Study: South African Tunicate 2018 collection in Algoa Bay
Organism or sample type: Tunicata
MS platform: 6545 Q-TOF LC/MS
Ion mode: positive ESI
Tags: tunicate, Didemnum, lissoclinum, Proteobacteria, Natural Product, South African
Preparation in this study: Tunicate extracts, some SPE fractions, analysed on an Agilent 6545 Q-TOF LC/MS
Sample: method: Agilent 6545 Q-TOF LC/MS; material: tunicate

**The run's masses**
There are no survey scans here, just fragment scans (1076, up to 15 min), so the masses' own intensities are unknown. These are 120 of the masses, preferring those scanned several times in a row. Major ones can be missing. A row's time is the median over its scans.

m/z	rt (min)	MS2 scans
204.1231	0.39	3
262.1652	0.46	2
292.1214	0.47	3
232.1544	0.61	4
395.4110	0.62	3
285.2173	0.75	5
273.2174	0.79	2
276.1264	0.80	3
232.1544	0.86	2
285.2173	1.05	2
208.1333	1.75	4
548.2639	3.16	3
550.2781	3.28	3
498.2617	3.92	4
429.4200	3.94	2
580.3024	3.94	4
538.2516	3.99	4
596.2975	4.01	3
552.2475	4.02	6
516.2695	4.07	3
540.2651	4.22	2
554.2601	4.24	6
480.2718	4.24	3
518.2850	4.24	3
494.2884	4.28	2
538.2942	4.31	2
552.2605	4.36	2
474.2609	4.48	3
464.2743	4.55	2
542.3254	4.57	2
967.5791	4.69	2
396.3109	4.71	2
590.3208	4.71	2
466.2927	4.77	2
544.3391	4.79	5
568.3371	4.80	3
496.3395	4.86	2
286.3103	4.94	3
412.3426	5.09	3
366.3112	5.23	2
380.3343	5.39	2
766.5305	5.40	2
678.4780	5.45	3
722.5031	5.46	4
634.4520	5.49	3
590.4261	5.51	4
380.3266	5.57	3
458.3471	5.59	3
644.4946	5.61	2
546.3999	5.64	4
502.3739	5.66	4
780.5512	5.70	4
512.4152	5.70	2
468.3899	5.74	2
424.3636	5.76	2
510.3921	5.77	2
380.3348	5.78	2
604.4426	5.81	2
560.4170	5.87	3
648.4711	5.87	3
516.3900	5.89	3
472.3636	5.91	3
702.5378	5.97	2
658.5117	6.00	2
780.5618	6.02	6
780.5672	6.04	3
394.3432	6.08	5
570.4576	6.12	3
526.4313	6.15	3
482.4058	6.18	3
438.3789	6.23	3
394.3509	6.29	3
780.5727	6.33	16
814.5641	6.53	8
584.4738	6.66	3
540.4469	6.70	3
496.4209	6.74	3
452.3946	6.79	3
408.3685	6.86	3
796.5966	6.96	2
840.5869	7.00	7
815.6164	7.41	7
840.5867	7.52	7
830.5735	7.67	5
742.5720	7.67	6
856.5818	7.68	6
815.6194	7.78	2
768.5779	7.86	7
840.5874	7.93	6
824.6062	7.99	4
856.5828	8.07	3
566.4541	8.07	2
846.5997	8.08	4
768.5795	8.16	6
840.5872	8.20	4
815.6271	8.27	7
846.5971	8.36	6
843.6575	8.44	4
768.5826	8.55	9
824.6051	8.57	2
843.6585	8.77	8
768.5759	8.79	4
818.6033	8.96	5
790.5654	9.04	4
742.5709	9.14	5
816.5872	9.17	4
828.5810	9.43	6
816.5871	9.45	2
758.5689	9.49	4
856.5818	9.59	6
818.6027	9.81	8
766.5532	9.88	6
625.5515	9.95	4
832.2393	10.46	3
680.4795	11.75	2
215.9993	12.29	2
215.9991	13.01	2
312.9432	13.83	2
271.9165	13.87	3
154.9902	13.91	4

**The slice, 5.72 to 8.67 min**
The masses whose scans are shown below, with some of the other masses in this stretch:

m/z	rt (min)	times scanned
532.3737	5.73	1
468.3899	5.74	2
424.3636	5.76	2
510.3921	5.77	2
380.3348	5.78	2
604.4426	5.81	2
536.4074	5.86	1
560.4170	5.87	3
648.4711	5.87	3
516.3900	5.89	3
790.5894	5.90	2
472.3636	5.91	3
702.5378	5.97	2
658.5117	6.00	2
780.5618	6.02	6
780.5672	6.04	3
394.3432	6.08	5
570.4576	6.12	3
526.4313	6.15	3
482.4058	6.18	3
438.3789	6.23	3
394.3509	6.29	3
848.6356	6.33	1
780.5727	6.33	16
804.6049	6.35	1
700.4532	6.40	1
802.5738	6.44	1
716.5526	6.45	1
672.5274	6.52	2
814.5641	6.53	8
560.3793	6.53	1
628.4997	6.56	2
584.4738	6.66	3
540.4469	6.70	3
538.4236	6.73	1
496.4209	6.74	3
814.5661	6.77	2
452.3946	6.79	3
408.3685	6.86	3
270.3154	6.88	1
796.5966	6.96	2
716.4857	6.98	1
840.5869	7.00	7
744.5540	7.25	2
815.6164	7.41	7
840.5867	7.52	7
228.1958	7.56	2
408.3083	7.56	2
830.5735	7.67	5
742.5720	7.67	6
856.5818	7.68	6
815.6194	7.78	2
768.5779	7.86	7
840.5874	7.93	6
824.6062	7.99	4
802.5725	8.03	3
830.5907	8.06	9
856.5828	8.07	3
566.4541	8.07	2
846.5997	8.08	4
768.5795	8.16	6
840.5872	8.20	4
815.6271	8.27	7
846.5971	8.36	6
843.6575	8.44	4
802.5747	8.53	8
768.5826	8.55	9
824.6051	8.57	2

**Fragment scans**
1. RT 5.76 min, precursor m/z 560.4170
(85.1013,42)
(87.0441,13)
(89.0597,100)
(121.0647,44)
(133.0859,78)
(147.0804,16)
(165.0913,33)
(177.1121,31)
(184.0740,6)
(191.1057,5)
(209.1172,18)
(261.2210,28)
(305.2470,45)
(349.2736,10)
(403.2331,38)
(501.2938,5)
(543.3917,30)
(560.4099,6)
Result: C30H58NO8+; most likely C30H54O8 as [M+NH4]+. No structure assigned. (p = 0.99).
Fragment ions:
  85.1013 C6H13+
  87.0441 C4H7O2+
  121.0647 C8H9O+
  147.0804 C10H11O+
  165.0913 C10H13O2+
  191.1057 C12H15O2+
  209.1172 C12H17O3+
  261.2210 C18H29O+
  305.2470 C20H33O2+
  403.2331 C20H35O8+
  543.3917 C30H55O8+
  560.4099 precursor

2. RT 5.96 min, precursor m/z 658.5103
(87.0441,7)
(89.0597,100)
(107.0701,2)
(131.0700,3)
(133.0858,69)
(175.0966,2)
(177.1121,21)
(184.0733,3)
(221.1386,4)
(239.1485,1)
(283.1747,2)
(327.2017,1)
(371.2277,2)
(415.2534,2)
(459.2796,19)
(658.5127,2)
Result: C33H72NO11+; most likely C33H68O11 as [M+NH4]+. No structure assigned. (p = 0.78). Likely class: Organooxygen compounds.
Fragment ions:
  87.0441 C4H7O2+
  89.0597 C4H9O2+
  133.0858 C6H13O3+
  177.1121 C8H17O4+
  459.2796 C20H43O11+
  658.5127 precursor
Chance of each structure for C33H68O11 [M+NH4]+:
  C13-Alcohol-10-ethoxylate, CCCCCCCCCCCCCOCCOCCOCCOCCOCCOCCOCCOCCOCCOCCO 0.23
  CCCCCCCCCCCC(C)OCCOCCOCCOCCOCCOCCOCCOCCOCCOCCO 0.20
  CC(C)CCCCCCCCCCOCCOCCOCCOCCOCCOCCOCCOCCOCCOCCO 0.05
  none of these 0.52

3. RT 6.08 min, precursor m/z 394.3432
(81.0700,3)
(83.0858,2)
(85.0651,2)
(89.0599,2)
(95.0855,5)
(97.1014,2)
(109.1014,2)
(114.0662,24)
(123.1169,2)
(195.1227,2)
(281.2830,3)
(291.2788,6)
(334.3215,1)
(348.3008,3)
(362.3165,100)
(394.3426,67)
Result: Neutral losses: CH4O to 362.3165. Candidate ion formulas, none certain: C23H44N3O2+ 0.76. If right, neutral C23H43N3O2, [M+H]+. Assuming C23H44N3O2+: assigned product ions: 362.3165 C22H40N3O+, 291.2788 C19H35N2+, 114.0662 C4H8N3O+, 95.0855 C7H11+.

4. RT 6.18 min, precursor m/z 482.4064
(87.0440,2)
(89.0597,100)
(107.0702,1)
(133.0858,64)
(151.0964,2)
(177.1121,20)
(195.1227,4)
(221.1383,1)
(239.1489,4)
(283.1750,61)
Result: C25H56NO7+; most likely C25H52O7 as [M+NH4]+. No structure assigned. (p = 0.89). Likely class: Organooxygen compounds.
Fragment ions:
  195.1227 C8H19O5+
  283.1750 C12H27O7+
Chance of each structure for C25H52O7 [M+NH4]+:
  CCCCCCCCCCCCCOCCOCCOCCOCCOCCOCCO 0.27
  CCCCCCCCCCCC(C)OCCOCCOCCOCCOCCOCCO (in silico) 0.08
  none of these 0.65

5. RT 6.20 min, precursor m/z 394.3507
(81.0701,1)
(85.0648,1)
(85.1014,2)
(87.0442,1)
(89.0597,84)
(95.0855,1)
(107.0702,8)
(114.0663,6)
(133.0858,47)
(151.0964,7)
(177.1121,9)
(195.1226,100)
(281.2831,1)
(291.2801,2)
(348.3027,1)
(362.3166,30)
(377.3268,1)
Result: C21H48NO5+; most likely C21H44O5 as [M+NH4]+. No structure assigned. (p = 0.89). Likely class: Organooxygen compounds. A better scan would help confirm this.
Fragment ions:
  107.0702 C4H11O3+
  151.0964 C6H15O4+
  195.1226 C8H19O5+
Chance of each structure for C21H44O5 [M+NH4]+:
  2-[2-[2-(2-tridecoxyethoxy)ethoxy]ethoxy]ethanol, CCCCCCCCCCCCCOCCOCCOCCOCCO 0.12
  2-[2-[2-(2-tridecan-7-yloxyethoxy)ethoxy]ethoxy]ethanol, CCCCCCC(CCCCCC)OCCOCCOCCOCCO 0.06
  CCCCCCCCCCCC(C)OCCOCCOCCOCCO (in silico) 0.04
  none of these 0.78

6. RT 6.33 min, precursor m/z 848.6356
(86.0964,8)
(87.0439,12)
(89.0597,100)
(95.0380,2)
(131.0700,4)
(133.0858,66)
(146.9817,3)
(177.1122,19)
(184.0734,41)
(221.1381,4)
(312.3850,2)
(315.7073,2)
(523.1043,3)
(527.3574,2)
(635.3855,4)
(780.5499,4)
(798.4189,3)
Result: Small ions: 89.0597 C4H9O2+, 87.0439 C4H7O2+, 86.0964 C5H12N+.

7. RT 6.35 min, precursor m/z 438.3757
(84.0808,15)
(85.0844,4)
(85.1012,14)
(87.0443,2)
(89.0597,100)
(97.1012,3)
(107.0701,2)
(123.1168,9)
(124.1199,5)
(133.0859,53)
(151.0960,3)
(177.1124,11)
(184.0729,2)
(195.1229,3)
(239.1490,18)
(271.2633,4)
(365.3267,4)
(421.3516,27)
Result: C23H52NO6+; most likely C23H48O6 as [M+NH4]+. No structure assigned. (p = 0.85). Likely class: Organooxygen compounds.
Fragment ions:
  85.1012 C6H13+
  123.1168 C9H15+
  239.1490 C10H23O6+
  421.3516 C23H49O6+
Chance of each structure for C23H48O6 [M+NH4]+:
  2-[2-[2-[2-(2-tridecoxyethoxy)ethoxy]ethoxy]ethoxy]ethanol, CCCCCCCCCCCCCOCCOCCOCCOCCOCCO 0.13
  CCCCCCCCCCCC(C)OCCOCCOCCOCCOCCO (in silico) 0.08
  CCCCCCCC(CCCCC)OCCOCCOCCOCCOCCO 0.03
  none of these 0.76

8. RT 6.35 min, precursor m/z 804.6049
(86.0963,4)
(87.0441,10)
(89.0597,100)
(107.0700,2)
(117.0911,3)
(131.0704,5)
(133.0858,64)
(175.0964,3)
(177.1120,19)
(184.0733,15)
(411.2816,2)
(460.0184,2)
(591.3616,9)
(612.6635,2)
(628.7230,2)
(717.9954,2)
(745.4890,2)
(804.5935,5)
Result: Small ions: 131.0704 C6H11O3+, 89.0597 C4H9O2+, 87.0441 C4H7O2+.

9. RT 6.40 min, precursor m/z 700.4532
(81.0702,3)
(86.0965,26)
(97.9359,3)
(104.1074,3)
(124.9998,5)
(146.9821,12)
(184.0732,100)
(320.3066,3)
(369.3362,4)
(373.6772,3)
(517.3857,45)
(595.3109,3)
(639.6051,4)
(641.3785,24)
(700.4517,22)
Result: Neutral losses: C3H9N to 641.3785. Small ions: 86.0965 C5H12N+. Candidate ion formulas, none certain: C35H68NNaO9P+ 0.14.

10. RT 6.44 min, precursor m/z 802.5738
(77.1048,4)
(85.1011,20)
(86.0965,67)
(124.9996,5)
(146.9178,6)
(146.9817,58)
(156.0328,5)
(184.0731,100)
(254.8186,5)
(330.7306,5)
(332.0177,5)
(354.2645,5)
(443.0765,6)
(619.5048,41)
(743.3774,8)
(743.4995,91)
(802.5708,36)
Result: Tentative composition C45H82NNaO7P+. (p = 0.80). Likely class: Glycerophospholipids.
Fragment ions:
  85.1011 C6H13+
  86.0965 C5H12N+
  146.9817 C2H5NaO4P+
  354.2645 C20H36NO4+
  743.4995 C42H73NaO7P+
  802.5708 precursor

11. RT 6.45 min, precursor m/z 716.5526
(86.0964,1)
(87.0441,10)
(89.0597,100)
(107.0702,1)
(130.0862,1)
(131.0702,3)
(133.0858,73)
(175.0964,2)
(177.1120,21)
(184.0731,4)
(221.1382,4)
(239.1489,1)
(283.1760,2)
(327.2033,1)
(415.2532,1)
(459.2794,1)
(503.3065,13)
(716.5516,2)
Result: C36H78NO12+; most likely C36H74O12 as [M+NH4]+. No structure assigned. (p = 0.77). Likely class: Organooxygen compounds.
Fragment ions:
  87.0441 C4H7O2+
  89.0597 C4H9O2+
  133.0858 C6H13O3+
  177.1120 C8H17O4+
  503.3065 C22H47O12+
  716.5516 precursor
Chance of each structure for C36H74O12 [M+NH4]+:
  CCCCCCCCCCCCCCOCCOCCOCCOCCOCCOCCOCCOCCOCCOCCOCCO 0.46
  none of these 0.54

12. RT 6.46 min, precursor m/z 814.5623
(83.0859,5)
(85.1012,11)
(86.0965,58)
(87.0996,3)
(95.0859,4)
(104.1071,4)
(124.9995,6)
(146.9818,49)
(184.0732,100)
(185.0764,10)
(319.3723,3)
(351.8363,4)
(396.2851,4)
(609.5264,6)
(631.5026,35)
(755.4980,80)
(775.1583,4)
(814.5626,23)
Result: Small ions: 86.0965 C5H12N+, 85.1012 C6H13+.

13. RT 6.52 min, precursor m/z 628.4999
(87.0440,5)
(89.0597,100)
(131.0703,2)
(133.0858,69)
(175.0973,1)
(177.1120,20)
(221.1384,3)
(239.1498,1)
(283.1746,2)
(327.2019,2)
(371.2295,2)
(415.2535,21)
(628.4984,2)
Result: Tentatively CCCCCCCCCCCCCCOCCOCCOCCOCCOCCOCCOCCOCCOCCO or a related isomer (C32H66O10, [M+NH4]+). (p = 0.66). Likely class: Organooxygen compounds.
Fragment ions:
  87.0440 C4H7O2+
  89.0597 C4H9O2+
  133.0858 C6H13O3+
  177.1120 C8H17O4+
  415.2535 C18H39O10+
  628.4984 precursor

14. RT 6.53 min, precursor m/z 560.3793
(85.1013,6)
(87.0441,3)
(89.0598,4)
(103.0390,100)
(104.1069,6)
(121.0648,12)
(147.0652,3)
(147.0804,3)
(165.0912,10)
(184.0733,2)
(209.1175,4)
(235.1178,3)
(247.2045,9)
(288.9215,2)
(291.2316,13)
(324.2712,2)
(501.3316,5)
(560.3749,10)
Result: C29H54NO9+; most likely C29H50O9 as [M+NH4]+. No structure assigned. (p = 0.73).
Fragment ions:
  85.1013 C6H13+
  103.0390 C4H7O3+
  121.0648 C8H9O+
  165.0912 C10H13O2+
  209.1175 C12H17O3+
  247.2045 C17H27O+
  291.2316 C19H31O2+
  560.3749 precursor
Chance of each structure for C29H50O9 [M+NH4]+:
  CCCCCCCCCc1ccc(OCCOCCOCCOCCOCCOCCOCC(=O)O)cc1 0.20
  CCC(C)CCC(CC)c1ccc(OCCOCCOCCOCCOCCOCCOCC(=O)O)cc1 0.06
  none of these 0.74

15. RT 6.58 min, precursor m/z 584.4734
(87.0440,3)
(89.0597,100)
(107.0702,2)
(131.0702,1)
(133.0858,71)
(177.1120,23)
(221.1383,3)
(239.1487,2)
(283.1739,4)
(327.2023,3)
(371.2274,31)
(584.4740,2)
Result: Tentatively CCCCCCCCCCCCCCOCCOCCOCCOCCOCCOCCOCCOCCO or a related isomer (C30H62O9, [M+NH4]+). (p = 0.60). Likely class: Organooxygen compounds.
Fragment ions:
  89.0597 C4H9O2+
  133.0858 C6H13O3+
  177.1120 C8H17O4+
  371.2274 C16H35O9+
  584.4740 precursor

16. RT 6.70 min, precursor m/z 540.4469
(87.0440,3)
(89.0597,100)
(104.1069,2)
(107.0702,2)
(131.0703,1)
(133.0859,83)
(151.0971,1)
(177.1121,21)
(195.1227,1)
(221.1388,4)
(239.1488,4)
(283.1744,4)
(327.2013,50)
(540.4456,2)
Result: Tentatively CCCCCCCCCCCCCCOCCOCCOCCOCCOCCOCCOCCO or a related isomer (C28H58O8, [M+NH4]+). (p = 0.61). Likely class: Organooxygen compounds.
Fragment ions:
  239.1488 C10H23O6+
  283.1744 C12H27O7+
  327.2013 C14H31O8+
  540.4456 precursor

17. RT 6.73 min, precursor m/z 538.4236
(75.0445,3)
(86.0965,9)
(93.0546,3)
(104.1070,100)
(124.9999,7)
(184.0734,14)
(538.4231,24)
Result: C28H61NO6P+; most likely C28H60NO6P as [M+H]+. No structure assigned. (p = 0.87). Likely class: Glycerophospholipids.
Fragment ions:
  86.0965 C5H12N+
  104.1070 C5H14NO+
  124.9999 C2H6O4P+
  538.4231 precursor

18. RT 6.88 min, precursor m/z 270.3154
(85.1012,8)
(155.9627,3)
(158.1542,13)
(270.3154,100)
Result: Composition C18H40N+; not identified further.

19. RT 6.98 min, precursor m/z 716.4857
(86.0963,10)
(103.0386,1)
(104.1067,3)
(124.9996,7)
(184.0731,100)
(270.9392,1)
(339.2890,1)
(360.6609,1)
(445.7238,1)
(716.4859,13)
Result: Candidate ion formulas, none certain: C38H71NO9P+ 0.71. If right, neutral C38H70NO9P, [M+H]+. Assuming C38H71NO9P+: assigned product ions: 124.9996 C2H6O4P+, 86.0963 C5H12N+.

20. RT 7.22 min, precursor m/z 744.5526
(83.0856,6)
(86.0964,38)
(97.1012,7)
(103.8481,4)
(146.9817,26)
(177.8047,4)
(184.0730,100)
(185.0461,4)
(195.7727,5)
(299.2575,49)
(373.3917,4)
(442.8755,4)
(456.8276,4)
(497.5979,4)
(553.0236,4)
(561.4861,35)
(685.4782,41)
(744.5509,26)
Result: Neutral losses: C3H9N to 685.4782. Small ions: 97.1012 C7H13+, 86.0964 C5H12N+, 83.0856 C6H11+.

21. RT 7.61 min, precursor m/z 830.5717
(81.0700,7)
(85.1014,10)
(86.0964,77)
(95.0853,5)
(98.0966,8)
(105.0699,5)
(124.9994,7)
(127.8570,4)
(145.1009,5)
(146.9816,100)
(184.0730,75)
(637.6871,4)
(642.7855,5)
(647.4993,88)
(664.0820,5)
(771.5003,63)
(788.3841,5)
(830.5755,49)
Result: C46H82NNaO8P+; most likely C46H82NO8P as [M+Na]+. No structure assigned. (p = 0.88). Likely class: Glycerophospholipids.
Fragment ions:
  81.0700 C6H9+
  85.1014 C6H13+
  86.0964 C5H12N+
  95.0853 C7H11+
  98.0966 C6H12N+
  105.0699 C8H9+
  145.1009 C11H13+
  146.9816 C2H5NaO4P+
  830.5755 precursor

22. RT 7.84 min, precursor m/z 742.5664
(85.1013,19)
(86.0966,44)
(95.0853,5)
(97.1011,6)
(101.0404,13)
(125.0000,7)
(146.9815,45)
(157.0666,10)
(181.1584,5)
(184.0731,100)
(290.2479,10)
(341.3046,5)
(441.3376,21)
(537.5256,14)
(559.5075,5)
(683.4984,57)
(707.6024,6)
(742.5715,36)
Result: Tentative composition C40H82NNaO7P+. (p = 0.76). Likely class: Glycerophospholipids.
Fragment ions:
  85.1013 C6H13+
  86.0966 C5H12N+
  95.0853 C7H11+
  97.1011 C7H13+
  146.9815 C2H5NaO4P+
  181.1584 C12H21O+
  290.2479 C19H32NO+
  341.3046 C21H41O3+
  537.5256 C35H69O3+
  683.4984 C37H73NaO7P+
  742.5715 precursor

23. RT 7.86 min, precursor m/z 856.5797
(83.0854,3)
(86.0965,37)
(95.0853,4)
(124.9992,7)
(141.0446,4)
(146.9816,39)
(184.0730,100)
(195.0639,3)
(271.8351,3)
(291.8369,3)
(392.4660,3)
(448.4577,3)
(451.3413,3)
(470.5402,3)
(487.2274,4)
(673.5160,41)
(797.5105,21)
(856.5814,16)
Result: Tentatively the lipid PC 42:9 (C50H82NO8P, [M+H]+). A better scan would help confirm this. (p = 0.54).
Fragment ions:
  86.0965 C5H12N+
  95.0853 C7H11+
  124.9992 C2H6O4P+
  797.5105 C47H74O8P+
  856.5814 precursor

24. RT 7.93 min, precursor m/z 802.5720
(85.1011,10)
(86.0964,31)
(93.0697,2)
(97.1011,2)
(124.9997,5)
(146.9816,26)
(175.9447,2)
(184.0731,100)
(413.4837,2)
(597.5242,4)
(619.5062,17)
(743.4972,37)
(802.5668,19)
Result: Tentative composition C45H82NNaO7P+. (p = 0.80). Likely class: Glycerophospholipids.
Fragment ions:
  85.1011 C6H13+
  86.0964 C5H12N+
  146.9816 C2H5NaO4P+
  743.4972 C42H73NaO7P+
  802.5668 precursor

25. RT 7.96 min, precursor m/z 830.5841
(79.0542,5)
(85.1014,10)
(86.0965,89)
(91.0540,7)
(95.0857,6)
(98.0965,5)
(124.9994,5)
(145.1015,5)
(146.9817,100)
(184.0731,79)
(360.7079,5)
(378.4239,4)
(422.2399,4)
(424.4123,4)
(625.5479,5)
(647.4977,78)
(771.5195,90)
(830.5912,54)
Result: Small ions: 145.1015 C11H13+, 98.0965 C6H12N+, 95.0857 C7H11+, 91.0540 C7H7+, 86.0965 C5H12N+, 85.1014 C6H13+.

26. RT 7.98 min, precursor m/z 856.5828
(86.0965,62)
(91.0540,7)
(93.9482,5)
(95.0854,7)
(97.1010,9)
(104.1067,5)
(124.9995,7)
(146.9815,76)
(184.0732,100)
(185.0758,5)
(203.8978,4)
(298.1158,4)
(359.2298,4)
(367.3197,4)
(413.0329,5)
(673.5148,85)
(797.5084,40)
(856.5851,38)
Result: Probably PC 42:9, C50H82NO8P, as [M+H]+. A better scan would help confirm this. (p = 0.86).
Fragment ions:
  86.0965 C5H12N+
  91.0540 C7H7+
  95.0854 C7H11+
  97.1010 C7H13+
  104.1067 C5H14NO+
  124.9995 C2H6O4P+
  367.3197 C23H43O3+
  797.5084 C47H74O8P+
  856.5851 precursor

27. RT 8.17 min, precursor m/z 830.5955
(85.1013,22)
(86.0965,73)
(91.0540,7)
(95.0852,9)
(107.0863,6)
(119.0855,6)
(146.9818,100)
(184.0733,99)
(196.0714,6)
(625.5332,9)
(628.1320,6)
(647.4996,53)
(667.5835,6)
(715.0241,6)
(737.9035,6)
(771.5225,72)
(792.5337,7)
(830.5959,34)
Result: Neutral losses: C3H9N to 771.5225. Small ions: 119.0855 C9H11+, 107.0863 C8H11+, 95.0852 C7H11+, 91.0540 C7H7+, 86.0965 C5H12N+, 85.1013 C6H13+.

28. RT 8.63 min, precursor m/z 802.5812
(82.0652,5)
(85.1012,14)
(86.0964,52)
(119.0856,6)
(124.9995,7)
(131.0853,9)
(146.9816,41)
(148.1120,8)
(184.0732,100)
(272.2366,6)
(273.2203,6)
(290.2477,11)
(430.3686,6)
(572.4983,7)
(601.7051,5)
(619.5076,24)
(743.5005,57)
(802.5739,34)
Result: Small ions: 148.1120 C10H14N+, 131.0853 C10H11+, 119.0856 C9H11+, 86.0964 C5H12N+, 85.1012 C6H13+.

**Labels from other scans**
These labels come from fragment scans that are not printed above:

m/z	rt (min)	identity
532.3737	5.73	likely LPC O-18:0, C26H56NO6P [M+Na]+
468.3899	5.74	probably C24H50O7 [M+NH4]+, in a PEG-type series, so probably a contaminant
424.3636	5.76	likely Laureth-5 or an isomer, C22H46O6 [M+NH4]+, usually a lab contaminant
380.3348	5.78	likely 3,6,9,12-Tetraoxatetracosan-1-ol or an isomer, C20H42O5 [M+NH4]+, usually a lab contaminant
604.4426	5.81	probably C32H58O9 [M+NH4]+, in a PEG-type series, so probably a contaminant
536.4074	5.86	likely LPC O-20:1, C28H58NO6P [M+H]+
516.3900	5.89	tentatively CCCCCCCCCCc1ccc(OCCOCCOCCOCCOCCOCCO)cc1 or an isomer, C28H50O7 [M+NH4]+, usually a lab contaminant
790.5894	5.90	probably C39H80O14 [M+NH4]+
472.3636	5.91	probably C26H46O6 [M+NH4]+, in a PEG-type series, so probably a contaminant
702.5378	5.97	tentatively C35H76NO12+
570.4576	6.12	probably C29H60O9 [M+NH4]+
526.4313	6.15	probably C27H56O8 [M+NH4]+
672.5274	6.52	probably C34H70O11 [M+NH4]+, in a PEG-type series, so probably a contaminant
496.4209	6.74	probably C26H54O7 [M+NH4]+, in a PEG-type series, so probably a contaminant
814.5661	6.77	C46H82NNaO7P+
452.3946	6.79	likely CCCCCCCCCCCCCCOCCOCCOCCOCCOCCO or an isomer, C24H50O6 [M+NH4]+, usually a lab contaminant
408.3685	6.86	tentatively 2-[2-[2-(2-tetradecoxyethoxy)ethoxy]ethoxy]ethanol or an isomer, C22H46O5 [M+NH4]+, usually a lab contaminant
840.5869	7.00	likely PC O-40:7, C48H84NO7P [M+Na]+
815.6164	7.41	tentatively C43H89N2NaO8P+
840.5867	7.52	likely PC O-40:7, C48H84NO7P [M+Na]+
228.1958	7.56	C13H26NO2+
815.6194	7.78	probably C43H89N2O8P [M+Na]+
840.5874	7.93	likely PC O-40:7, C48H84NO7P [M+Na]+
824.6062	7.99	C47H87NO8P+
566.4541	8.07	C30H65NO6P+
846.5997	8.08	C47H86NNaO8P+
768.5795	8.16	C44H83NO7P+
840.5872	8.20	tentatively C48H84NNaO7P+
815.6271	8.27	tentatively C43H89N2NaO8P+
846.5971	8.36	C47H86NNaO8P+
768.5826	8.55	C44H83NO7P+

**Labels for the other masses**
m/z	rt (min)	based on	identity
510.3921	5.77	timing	probably [M+H]+ of the molecule that gives 532.3737 (likely LPC O-18:0)
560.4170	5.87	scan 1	probably C30H54O8 [M+NH4]+, in a PEG-type series, so probably a contaminant
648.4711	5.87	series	probably a PEG-type polymer or detergent, in a series with steps of C2H4O
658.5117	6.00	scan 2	probably C33H68O11 [M+NH4]+
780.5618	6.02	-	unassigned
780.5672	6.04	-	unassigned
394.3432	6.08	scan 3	unassigned
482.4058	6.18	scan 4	probably C25H52O7 [M+NH4]+
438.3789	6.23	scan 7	probably C23H48O6 [M+NH4]+
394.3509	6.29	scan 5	probably C21H44O5 [M+NH4]+
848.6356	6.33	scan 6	unassigned
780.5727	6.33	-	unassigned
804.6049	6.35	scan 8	unassigned
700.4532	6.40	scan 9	unassigned
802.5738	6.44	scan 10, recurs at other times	tentatively C45H82NNaO7P+ (perhaps background, or a peak's tail)
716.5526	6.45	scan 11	probably C36H74O12 [M+NH4]+, in a PEG-type series, so probably a contaminant
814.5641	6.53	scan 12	unassigned
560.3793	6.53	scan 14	probably C29H50O9 [M+NH4]+
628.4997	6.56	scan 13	tentatively CCCCCCCCCCCCCCOCCOCCOCCOCCOCCOCCOCCOCCOCCO or an isomer, C32H66O10 [M+NH4]+, usually a lab contaminant
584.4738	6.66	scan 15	tentatively CCCCCCCCCCCCCCOCCOCCOCCOCCOCCOCCOCCOCCO or an isomer, C30H62O9 [M+NH4]+, usually a lab contaminant
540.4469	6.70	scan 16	tentatively CCCCCCCCCCCCCCOCCOCCOCCOCCOCCOCCOCCO or an isomer, C28H58O8 [M+NH4]+, usually a lab contaminant
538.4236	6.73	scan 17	probably C28H60NO6P [M+H]+
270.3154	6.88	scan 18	probably C18H40N+
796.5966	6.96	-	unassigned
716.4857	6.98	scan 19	unassigned
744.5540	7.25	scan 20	unassigned
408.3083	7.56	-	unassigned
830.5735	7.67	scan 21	probably C46H82NO8P [M+Na]+
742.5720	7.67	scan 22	tentatively C40H82NNaO7P+
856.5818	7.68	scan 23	tentatively PC 42:9, C50H82NO8P [M+H]+
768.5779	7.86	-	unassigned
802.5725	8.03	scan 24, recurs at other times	tentatively C45H82NNaO7P+ (perhaps background, or a peak's tail)
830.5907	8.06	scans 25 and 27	unassigned
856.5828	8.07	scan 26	likely PC 42:9, C50H82NO8P [M+H]+
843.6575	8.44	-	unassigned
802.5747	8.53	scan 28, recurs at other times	unassigned (perhaps background, or a peak's tail)
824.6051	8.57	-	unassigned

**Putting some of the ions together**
- At 5.73 min, 2 masses probably come from one molecule, likely LPC O-18:0 (C26H56NO6P): 532.3737 [M+Na]+ and 510.3921 [M+H]+.